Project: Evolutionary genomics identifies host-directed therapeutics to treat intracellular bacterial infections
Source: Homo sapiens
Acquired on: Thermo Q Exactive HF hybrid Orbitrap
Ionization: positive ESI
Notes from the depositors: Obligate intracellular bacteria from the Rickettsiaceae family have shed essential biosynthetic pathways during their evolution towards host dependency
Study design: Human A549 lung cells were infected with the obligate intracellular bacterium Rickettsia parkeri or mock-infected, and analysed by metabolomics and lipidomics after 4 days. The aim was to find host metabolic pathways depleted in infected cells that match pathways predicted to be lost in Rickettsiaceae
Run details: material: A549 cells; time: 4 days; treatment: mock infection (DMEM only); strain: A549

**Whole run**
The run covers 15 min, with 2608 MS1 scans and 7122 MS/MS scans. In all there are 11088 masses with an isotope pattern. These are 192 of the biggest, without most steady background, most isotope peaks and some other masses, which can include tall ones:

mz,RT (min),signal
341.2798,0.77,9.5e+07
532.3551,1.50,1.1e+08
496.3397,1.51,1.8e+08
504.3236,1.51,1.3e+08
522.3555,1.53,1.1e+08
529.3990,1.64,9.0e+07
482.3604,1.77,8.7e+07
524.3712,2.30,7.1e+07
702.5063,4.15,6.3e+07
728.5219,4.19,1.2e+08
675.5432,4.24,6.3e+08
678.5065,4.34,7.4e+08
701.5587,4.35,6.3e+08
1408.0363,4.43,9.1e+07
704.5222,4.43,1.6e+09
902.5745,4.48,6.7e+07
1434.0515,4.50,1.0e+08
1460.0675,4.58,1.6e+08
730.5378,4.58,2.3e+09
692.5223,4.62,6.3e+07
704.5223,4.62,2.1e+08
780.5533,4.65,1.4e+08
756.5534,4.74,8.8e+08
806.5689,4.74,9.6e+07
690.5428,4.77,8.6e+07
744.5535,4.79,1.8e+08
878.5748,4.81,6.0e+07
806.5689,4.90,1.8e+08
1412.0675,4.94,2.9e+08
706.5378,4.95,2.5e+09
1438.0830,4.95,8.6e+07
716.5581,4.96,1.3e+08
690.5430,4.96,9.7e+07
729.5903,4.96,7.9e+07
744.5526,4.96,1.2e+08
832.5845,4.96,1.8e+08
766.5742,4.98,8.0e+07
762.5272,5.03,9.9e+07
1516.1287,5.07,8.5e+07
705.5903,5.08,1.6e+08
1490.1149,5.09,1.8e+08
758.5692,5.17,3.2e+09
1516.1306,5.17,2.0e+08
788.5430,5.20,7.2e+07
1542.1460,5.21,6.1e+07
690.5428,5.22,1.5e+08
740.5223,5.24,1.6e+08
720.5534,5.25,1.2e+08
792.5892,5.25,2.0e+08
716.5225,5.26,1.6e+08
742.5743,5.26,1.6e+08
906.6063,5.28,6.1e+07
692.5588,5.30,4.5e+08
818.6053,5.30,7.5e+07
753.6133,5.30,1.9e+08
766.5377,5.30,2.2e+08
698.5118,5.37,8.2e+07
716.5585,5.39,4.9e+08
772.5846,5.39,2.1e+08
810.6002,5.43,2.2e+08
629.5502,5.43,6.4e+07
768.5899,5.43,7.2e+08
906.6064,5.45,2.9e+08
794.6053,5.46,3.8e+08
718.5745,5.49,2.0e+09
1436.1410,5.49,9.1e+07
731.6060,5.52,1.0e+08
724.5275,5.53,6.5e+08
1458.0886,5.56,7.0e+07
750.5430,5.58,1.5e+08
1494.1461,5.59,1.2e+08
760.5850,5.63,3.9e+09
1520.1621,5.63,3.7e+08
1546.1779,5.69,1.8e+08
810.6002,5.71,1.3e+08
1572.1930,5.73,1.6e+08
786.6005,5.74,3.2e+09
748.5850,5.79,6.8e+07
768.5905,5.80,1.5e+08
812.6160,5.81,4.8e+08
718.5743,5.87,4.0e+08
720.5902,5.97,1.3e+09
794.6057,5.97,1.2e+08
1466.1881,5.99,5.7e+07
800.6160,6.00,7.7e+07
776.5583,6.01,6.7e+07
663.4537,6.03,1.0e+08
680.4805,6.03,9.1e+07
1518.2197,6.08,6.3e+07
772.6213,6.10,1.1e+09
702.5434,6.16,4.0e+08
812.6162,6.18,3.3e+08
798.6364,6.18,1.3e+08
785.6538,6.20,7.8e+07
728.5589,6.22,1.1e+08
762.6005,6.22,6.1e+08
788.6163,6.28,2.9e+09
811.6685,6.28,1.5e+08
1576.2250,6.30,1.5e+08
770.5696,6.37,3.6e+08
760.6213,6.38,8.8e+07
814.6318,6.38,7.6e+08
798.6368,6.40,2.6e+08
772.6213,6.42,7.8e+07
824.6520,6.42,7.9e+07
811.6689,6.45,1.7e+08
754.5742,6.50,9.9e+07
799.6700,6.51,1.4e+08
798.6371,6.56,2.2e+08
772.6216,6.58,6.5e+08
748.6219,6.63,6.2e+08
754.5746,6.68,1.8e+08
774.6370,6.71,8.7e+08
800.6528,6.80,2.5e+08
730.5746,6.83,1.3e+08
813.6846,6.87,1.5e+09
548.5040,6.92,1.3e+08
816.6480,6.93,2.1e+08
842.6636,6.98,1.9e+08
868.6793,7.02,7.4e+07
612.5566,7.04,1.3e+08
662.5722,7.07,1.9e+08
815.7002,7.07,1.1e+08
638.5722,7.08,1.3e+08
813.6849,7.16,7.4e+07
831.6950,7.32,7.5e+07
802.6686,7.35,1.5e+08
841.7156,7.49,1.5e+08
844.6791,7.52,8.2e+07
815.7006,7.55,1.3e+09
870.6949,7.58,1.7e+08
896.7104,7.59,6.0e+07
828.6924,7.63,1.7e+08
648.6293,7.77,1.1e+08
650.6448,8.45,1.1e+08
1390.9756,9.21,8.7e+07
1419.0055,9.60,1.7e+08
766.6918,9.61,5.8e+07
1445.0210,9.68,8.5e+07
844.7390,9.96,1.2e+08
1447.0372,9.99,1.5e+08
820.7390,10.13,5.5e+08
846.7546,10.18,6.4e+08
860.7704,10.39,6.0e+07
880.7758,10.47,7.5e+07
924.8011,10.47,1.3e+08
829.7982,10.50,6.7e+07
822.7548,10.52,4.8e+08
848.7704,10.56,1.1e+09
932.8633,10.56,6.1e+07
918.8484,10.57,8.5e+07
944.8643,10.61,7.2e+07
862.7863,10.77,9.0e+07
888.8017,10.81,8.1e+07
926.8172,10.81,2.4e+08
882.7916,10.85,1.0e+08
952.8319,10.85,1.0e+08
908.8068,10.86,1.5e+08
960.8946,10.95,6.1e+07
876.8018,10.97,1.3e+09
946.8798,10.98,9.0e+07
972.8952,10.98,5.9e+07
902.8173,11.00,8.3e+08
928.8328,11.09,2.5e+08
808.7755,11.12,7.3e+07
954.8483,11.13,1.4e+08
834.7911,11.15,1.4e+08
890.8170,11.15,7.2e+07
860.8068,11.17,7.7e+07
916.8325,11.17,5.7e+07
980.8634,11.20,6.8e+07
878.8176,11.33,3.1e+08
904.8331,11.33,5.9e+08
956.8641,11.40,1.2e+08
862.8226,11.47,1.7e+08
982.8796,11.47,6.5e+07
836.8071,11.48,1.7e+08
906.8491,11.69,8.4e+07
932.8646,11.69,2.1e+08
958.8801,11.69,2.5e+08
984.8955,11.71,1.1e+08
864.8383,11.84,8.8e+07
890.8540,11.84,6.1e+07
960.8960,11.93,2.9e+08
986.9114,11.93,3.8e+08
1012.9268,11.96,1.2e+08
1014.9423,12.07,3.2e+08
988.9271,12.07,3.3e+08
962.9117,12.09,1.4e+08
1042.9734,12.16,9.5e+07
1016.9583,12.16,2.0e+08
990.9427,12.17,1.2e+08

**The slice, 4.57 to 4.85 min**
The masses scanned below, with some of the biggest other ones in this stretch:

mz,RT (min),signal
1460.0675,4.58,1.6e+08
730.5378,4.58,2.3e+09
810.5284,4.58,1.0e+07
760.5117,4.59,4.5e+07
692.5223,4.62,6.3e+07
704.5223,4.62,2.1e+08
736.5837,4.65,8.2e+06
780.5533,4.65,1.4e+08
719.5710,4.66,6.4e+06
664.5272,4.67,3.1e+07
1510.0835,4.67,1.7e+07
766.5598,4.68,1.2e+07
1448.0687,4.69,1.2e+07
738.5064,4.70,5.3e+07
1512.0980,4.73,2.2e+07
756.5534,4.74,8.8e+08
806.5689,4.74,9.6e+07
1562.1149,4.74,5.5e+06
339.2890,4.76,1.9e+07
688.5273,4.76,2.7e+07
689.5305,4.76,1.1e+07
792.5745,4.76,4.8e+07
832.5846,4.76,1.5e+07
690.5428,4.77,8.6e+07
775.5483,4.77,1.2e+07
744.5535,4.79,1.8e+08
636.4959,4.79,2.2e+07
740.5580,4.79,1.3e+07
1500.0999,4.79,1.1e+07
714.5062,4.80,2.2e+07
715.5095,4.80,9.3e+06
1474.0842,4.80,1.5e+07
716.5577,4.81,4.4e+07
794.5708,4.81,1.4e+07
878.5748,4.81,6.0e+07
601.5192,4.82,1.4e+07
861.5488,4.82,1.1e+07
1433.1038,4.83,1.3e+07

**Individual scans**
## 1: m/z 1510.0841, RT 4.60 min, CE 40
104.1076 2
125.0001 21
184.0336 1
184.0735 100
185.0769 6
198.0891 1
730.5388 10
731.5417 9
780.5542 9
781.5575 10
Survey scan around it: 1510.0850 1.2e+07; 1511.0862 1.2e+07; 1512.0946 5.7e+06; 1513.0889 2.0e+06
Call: Best ion formula, uncertain: C82H156N2NaO16P2+.

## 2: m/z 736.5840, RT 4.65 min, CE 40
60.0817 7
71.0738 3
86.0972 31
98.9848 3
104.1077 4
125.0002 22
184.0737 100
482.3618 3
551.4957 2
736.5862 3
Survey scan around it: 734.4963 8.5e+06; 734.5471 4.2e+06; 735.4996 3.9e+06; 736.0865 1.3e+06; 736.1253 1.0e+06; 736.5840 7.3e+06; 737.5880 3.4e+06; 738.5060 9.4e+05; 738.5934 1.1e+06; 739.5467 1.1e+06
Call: A weak lead: PC O-32:0;O, C40H82NO8P, [M+H]+. (p = 0.66).
Peak assignments: 736.5862 precursor; 184.0737 C5H15NO4P+; 125.0002 C2H6O4P+; 104.1077 C5H14NO+; 86.0972 C5H12N+; 60.0817 C3H10N+

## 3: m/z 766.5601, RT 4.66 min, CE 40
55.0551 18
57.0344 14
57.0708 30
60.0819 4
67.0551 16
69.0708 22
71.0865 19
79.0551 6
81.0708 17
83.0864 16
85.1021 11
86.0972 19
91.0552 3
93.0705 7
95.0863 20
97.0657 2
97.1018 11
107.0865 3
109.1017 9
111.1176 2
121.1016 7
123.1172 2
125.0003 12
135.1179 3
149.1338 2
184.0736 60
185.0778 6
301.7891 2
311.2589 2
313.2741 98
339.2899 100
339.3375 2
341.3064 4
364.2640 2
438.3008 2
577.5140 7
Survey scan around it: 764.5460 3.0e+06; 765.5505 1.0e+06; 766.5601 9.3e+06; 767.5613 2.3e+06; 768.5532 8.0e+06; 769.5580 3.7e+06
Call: Best ion formula, uncertain: C40H81NO10P+. (p = 0.66).
Peak assignments: 341.3064 C21H41O3+; 184.0736 C5H15NO4P+; 125.0003 C2H6O4P+; 121.1016 C9H13+; 109.1017 C8H13+; 97.1018 C7H13+; 95.0863 C7H11+; 93.0705 C7H9+; 85.1021 C6H13+; 83.0864 C6H11+; 81.0708 C6H9+; 79.0551 C6H7+; 71.0865 C5H11+; 69.0708 C5H9+; 67.0551 C5H7+; 57.0708 C4H9+; 57.0344 C3H5O+; 55.0551 C4H7+

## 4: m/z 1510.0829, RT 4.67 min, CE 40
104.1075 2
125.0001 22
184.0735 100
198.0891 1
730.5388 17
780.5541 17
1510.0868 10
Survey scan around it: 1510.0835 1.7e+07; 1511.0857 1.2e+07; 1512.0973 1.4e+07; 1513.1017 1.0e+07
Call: Best ion formula, uncertain: C82H156N2NaO16P2+.

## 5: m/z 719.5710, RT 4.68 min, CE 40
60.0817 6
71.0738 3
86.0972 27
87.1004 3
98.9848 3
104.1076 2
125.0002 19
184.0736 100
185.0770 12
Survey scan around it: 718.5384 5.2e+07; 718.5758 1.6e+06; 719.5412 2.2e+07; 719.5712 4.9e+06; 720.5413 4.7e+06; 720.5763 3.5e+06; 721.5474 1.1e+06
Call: C39H80N2O7P+; most likely C39H79N2O7P as [M+H]+. No structure assigned. (p = 0.87) The spectrum may be mixed.
Peak assignments: 184.0736 C5H15NO4P+; 125.0002 C2H6O4P+; 86.0972 C5H12N+; 60.0817 C3H10N+

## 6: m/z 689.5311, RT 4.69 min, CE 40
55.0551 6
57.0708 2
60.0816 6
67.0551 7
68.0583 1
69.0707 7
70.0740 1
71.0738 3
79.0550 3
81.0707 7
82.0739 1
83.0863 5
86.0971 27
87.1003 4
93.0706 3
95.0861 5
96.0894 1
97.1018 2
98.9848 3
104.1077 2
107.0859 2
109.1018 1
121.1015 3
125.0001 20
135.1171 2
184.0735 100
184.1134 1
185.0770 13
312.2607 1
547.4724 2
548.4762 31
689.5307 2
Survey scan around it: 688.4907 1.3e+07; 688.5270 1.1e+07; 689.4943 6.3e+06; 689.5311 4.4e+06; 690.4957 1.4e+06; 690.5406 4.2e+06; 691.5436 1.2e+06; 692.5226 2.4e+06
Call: Probably PC O-30:2, C38H74NO7P, as [M+H]+. The selected precursor is its M+1 isotope peak. (p = 0.87) The spectrum may be mixed.

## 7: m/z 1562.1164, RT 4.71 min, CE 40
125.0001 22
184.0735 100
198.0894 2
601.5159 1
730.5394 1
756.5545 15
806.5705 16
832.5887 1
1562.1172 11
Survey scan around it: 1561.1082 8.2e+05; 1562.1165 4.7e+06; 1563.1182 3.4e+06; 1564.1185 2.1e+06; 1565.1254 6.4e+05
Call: Best ion formula, uncertain: C86H160N2NaO16P2+.

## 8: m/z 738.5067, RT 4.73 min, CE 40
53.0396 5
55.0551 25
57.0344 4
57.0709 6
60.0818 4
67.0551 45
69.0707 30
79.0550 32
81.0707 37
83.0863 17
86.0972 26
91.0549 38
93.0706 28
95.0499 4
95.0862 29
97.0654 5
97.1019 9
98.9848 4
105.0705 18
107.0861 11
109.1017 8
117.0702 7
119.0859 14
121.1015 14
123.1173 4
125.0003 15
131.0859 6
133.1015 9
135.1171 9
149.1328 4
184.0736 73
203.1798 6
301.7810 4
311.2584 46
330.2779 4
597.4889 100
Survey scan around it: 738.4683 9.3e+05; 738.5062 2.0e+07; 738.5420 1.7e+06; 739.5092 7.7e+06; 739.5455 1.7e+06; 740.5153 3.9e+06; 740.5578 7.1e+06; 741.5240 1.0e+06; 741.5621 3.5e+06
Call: Composition C41H73NO8P+; not identified further. (p = 1.00). Likely class: Glycerophospholipids.
Peak assignments: 203.1798 C15H23+; 184.0736 C5H15NO4P+; 135.1171 C10H15+; 133.1015 C10H13+; 131.0859 C10H11+; 125.0003 C2H6O4P+; 121.1015 C9H13+; 119.0859 C9H11+; 117.0702 C9H9+; 109.1017 C8H13+; 107.0861 C8H11+; 105.0705 C8H9+; 97.1019 C7H13+; 97.0654 C6H9O+; 95.0862 C7H11+; 93.0706 C7H9+; 91.0549 C7H7+; 86.0972 C5H12N+; 83.0863 C6H11+; 81.0707 C6H9+; 79.0550 C6H7+; 69.0707 C5H9+; 67.0551 C5H7+; 60.0818 C3H10N+; 57.0709 C4H9+; 55.0551 C4H7+; 53.0396 C4H5+

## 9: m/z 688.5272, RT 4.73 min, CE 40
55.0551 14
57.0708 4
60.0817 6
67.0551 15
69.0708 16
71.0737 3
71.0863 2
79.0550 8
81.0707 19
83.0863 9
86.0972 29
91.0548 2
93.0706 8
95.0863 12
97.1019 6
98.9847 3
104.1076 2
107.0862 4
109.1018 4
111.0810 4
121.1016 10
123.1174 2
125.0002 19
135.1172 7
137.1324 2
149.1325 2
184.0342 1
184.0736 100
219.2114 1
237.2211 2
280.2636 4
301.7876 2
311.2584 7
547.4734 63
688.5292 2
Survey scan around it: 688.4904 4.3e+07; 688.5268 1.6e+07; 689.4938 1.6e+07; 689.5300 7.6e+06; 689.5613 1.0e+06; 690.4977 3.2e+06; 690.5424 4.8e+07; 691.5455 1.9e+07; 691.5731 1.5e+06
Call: Probably PC O-30:2, C38H74NO7P, as [M+H]+. (p = 0.80) The spectrum may be mixed.
Peak assignments: 688.5292 precursor; 547.4734 C35H63O4+; 184.0736 C5H15NO4P+; 135.1172 C10H15+; 125.0002 C2H6O4P+; 121.1016 C9H13+; 111.0810 C7H11O+; 109.1018 C8H13+; 107.0862 C8H11+; 97.1019 C7H13+; 95.0863 C7H11+; 93.0706 C7H9+; 86.0972 C5H12N+; 83.0863 C6H11+; 81.0707 C6H9+; 79.0550 C6H7+; 69.0708 C5H9+; 67.0551 C5H7+; 60.0817 C3H10N+; 55.0551 C4H7+

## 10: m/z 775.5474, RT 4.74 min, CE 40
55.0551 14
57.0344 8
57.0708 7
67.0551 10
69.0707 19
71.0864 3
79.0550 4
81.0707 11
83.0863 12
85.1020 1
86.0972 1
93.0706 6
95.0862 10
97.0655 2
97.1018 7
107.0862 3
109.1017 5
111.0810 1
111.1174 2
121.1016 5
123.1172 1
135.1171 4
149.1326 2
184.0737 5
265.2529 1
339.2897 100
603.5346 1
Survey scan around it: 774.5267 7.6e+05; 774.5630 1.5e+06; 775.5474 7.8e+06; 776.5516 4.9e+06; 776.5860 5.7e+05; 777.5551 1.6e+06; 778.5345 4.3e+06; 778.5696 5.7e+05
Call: Best ion formula, uncertain: C42H80O10P+.

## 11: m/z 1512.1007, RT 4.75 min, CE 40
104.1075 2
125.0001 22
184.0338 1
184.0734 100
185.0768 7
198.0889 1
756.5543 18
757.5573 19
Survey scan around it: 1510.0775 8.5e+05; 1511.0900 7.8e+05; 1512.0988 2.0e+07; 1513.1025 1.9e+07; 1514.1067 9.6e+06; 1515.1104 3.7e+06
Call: Lipid PC 34:3 (C42H78NO8P, [2M+H]+); chains and positions are not fixed. This ion alone may not settle the call. (p = 0.92).
Peak assignments: 184.0734 C5H15NO4P+; 125.0001 C2H6O4P+

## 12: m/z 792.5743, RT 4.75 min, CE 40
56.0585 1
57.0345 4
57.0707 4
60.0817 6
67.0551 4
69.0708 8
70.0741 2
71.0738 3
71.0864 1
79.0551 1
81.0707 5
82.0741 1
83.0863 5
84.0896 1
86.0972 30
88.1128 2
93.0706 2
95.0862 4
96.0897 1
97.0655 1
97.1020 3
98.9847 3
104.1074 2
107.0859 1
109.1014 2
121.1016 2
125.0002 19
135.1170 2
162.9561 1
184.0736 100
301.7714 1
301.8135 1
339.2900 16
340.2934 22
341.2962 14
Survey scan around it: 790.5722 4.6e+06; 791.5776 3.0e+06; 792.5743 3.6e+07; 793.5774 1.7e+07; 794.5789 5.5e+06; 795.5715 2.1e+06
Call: Best ion formula, uncertain: C42H83NO10P+. This ion alone may not settle the call. (p = 0.78).
Peak assignments: 184.0736 C5H15NO4P+; 125.0002 C2H6O4P+; 95.0862 C7H11+; 83.0863 C6H11+; 81.0707 C6H9+; 69.0708 C5H9+; 67.0551 C5H7+

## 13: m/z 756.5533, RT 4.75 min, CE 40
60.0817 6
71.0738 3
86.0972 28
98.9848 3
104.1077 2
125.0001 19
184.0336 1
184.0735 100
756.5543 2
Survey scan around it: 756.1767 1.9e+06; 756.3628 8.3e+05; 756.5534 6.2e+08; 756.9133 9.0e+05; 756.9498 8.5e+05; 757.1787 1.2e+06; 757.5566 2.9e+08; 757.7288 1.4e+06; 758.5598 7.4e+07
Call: Elutes with scan 11, and the two masses fit one molecule, C42H78NO8P, as [2M+H]+ there and [M+H]+ here. Lipid: PC 34:3 (C42H78NO8P, [M+H]+). Sum composition; the individual chains are not resolved.
Peak assignments: 756.5543 precursor; 184.0735 C5H15NO4P+; 125.0001 C2H6O4P+; 86.0972 C5H12N+; 60.0817 C3H10N+

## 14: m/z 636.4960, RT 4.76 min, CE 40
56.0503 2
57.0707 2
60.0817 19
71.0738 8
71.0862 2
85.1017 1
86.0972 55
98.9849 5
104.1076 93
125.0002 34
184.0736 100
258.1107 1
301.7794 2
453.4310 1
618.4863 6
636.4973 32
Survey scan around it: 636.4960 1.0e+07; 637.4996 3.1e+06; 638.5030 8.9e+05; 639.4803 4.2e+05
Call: A weak lead: LPC 26:0, C34H70NO7P, [M+H]+. (p = 0.58).
Peak assignments: 636.4973 precursor; 184.0736 C5H15NO4P+; 125.0002 C2H6O4P+; 104.1076 C5H14NO+; 98.9849 H4O4P+; 86.0972 C5H12N+; 60.0817 C3H10N+

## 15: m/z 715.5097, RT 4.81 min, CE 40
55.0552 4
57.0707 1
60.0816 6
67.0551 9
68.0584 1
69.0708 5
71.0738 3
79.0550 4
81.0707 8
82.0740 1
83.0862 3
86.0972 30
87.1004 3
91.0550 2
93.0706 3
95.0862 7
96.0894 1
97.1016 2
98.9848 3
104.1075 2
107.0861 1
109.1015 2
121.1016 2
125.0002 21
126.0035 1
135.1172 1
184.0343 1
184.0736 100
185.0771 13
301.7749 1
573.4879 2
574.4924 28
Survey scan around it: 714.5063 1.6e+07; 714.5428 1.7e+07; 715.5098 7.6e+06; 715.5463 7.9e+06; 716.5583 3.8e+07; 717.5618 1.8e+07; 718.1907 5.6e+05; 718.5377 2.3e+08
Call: Best ion formula, uncertain: C39H73NO8P+. The selected precursor is its M+1 isotope peak. (p = 0.81) The spectrum may be mixed.

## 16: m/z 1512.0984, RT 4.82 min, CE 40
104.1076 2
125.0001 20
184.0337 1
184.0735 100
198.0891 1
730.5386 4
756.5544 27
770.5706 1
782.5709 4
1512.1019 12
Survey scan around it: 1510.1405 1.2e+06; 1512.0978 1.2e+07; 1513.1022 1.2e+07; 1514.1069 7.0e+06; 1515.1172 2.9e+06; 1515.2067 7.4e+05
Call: Lipid PC 34:3 (C42H78NO8P, [2M+H]+); chains and positions are not fixed. This ion alone may not settle the call. (p = 0.92).
Peak assignments: 1512.1019 precursor; 184.0735 C5H15NO4P+; 125.0001 C2H6O4P+

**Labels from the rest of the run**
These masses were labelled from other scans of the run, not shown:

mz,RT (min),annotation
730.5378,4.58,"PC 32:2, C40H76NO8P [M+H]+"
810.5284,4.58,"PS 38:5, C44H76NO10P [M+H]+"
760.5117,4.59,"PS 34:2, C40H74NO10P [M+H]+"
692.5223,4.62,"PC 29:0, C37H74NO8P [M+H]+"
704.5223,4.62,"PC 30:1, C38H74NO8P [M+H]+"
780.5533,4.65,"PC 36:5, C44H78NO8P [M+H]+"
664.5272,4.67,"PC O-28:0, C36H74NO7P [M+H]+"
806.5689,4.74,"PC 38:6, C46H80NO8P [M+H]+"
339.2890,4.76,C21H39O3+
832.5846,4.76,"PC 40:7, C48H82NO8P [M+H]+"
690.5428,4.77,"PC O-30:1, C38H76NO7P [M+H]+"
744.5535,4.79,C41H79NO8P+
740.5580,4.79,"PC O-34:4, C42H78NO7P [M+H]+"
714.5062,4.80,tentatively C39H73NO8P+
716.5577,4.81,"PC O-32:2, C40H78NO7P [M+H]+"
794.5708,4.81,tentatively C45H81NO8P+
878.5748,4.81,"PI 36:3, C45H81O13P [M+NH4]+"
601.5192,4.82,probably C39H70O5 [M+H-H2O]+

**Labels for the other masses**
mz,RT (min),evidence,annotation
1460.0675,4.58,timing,probably [2M+H]+ of the molecule that gives 730.5378 (PC 32:2)
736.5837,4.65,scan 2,"tentatively PC O-32:0;O, C40H82NO8P [M+H]+"
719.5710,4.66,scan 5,probably C39H79N2O7P [M+H]+ (the spectrum may be mixed)
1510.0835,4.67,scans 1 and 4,tentatively C82H156N2NaO16P2+
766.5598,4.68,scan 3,tentatively C40H81NO10P+
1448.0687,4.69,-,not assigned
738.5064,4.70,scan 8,C41H73NO8P+
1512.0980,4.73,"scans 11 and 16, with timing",probably [2M+H]+ of the molecule that gives 756.5534 (PC 34:3)
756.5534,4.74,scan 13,"PC 34:3, C42H78NO8P [M+H]+"
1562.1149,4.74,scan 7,tentatively C86H160N2NaO16P2+
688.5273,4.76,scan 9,"likely PC O-30:2, C38H74NO7P [M+H]+ (the spectrum may be mixed)"
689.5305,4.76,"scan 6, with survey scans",probably an isotope peak of 688.5273
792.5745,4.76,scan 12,tentatively C42H83NO10P+
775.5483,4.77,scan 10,tentatively C42H80O10P+
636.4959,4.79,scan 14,"tentatively LPC 26:0, C34H70NO7P [M+H]+"
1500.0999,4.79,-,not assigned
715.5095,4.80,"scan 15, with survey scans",probably an isotope peak of 714.5062
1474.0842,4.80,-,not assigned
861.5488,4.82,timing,probably [M+H]+ of the molecule that gives 878.5748 (PI 36:3)
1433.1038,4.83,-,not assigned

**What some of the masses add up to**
- At 4.58 min, 2 masses probably come from one molecule, PC 32:2 (C40H76NO8P): 730.5378 [M+H]+ and 1460.0675 [2M+H]+.
- At 4.74 min, 2 masses probably come from one molecule, PC 34:3 (C42H78NO8P): 756.5534 [M+H]+ and 1512.0980 [2M+H]+.
- At 4.81 min, 2 masses probably come from one molecule, PI 36:3 (C45H81O13P): 878.5748 [M+NH4]+ and 861.5488 [M+H]+.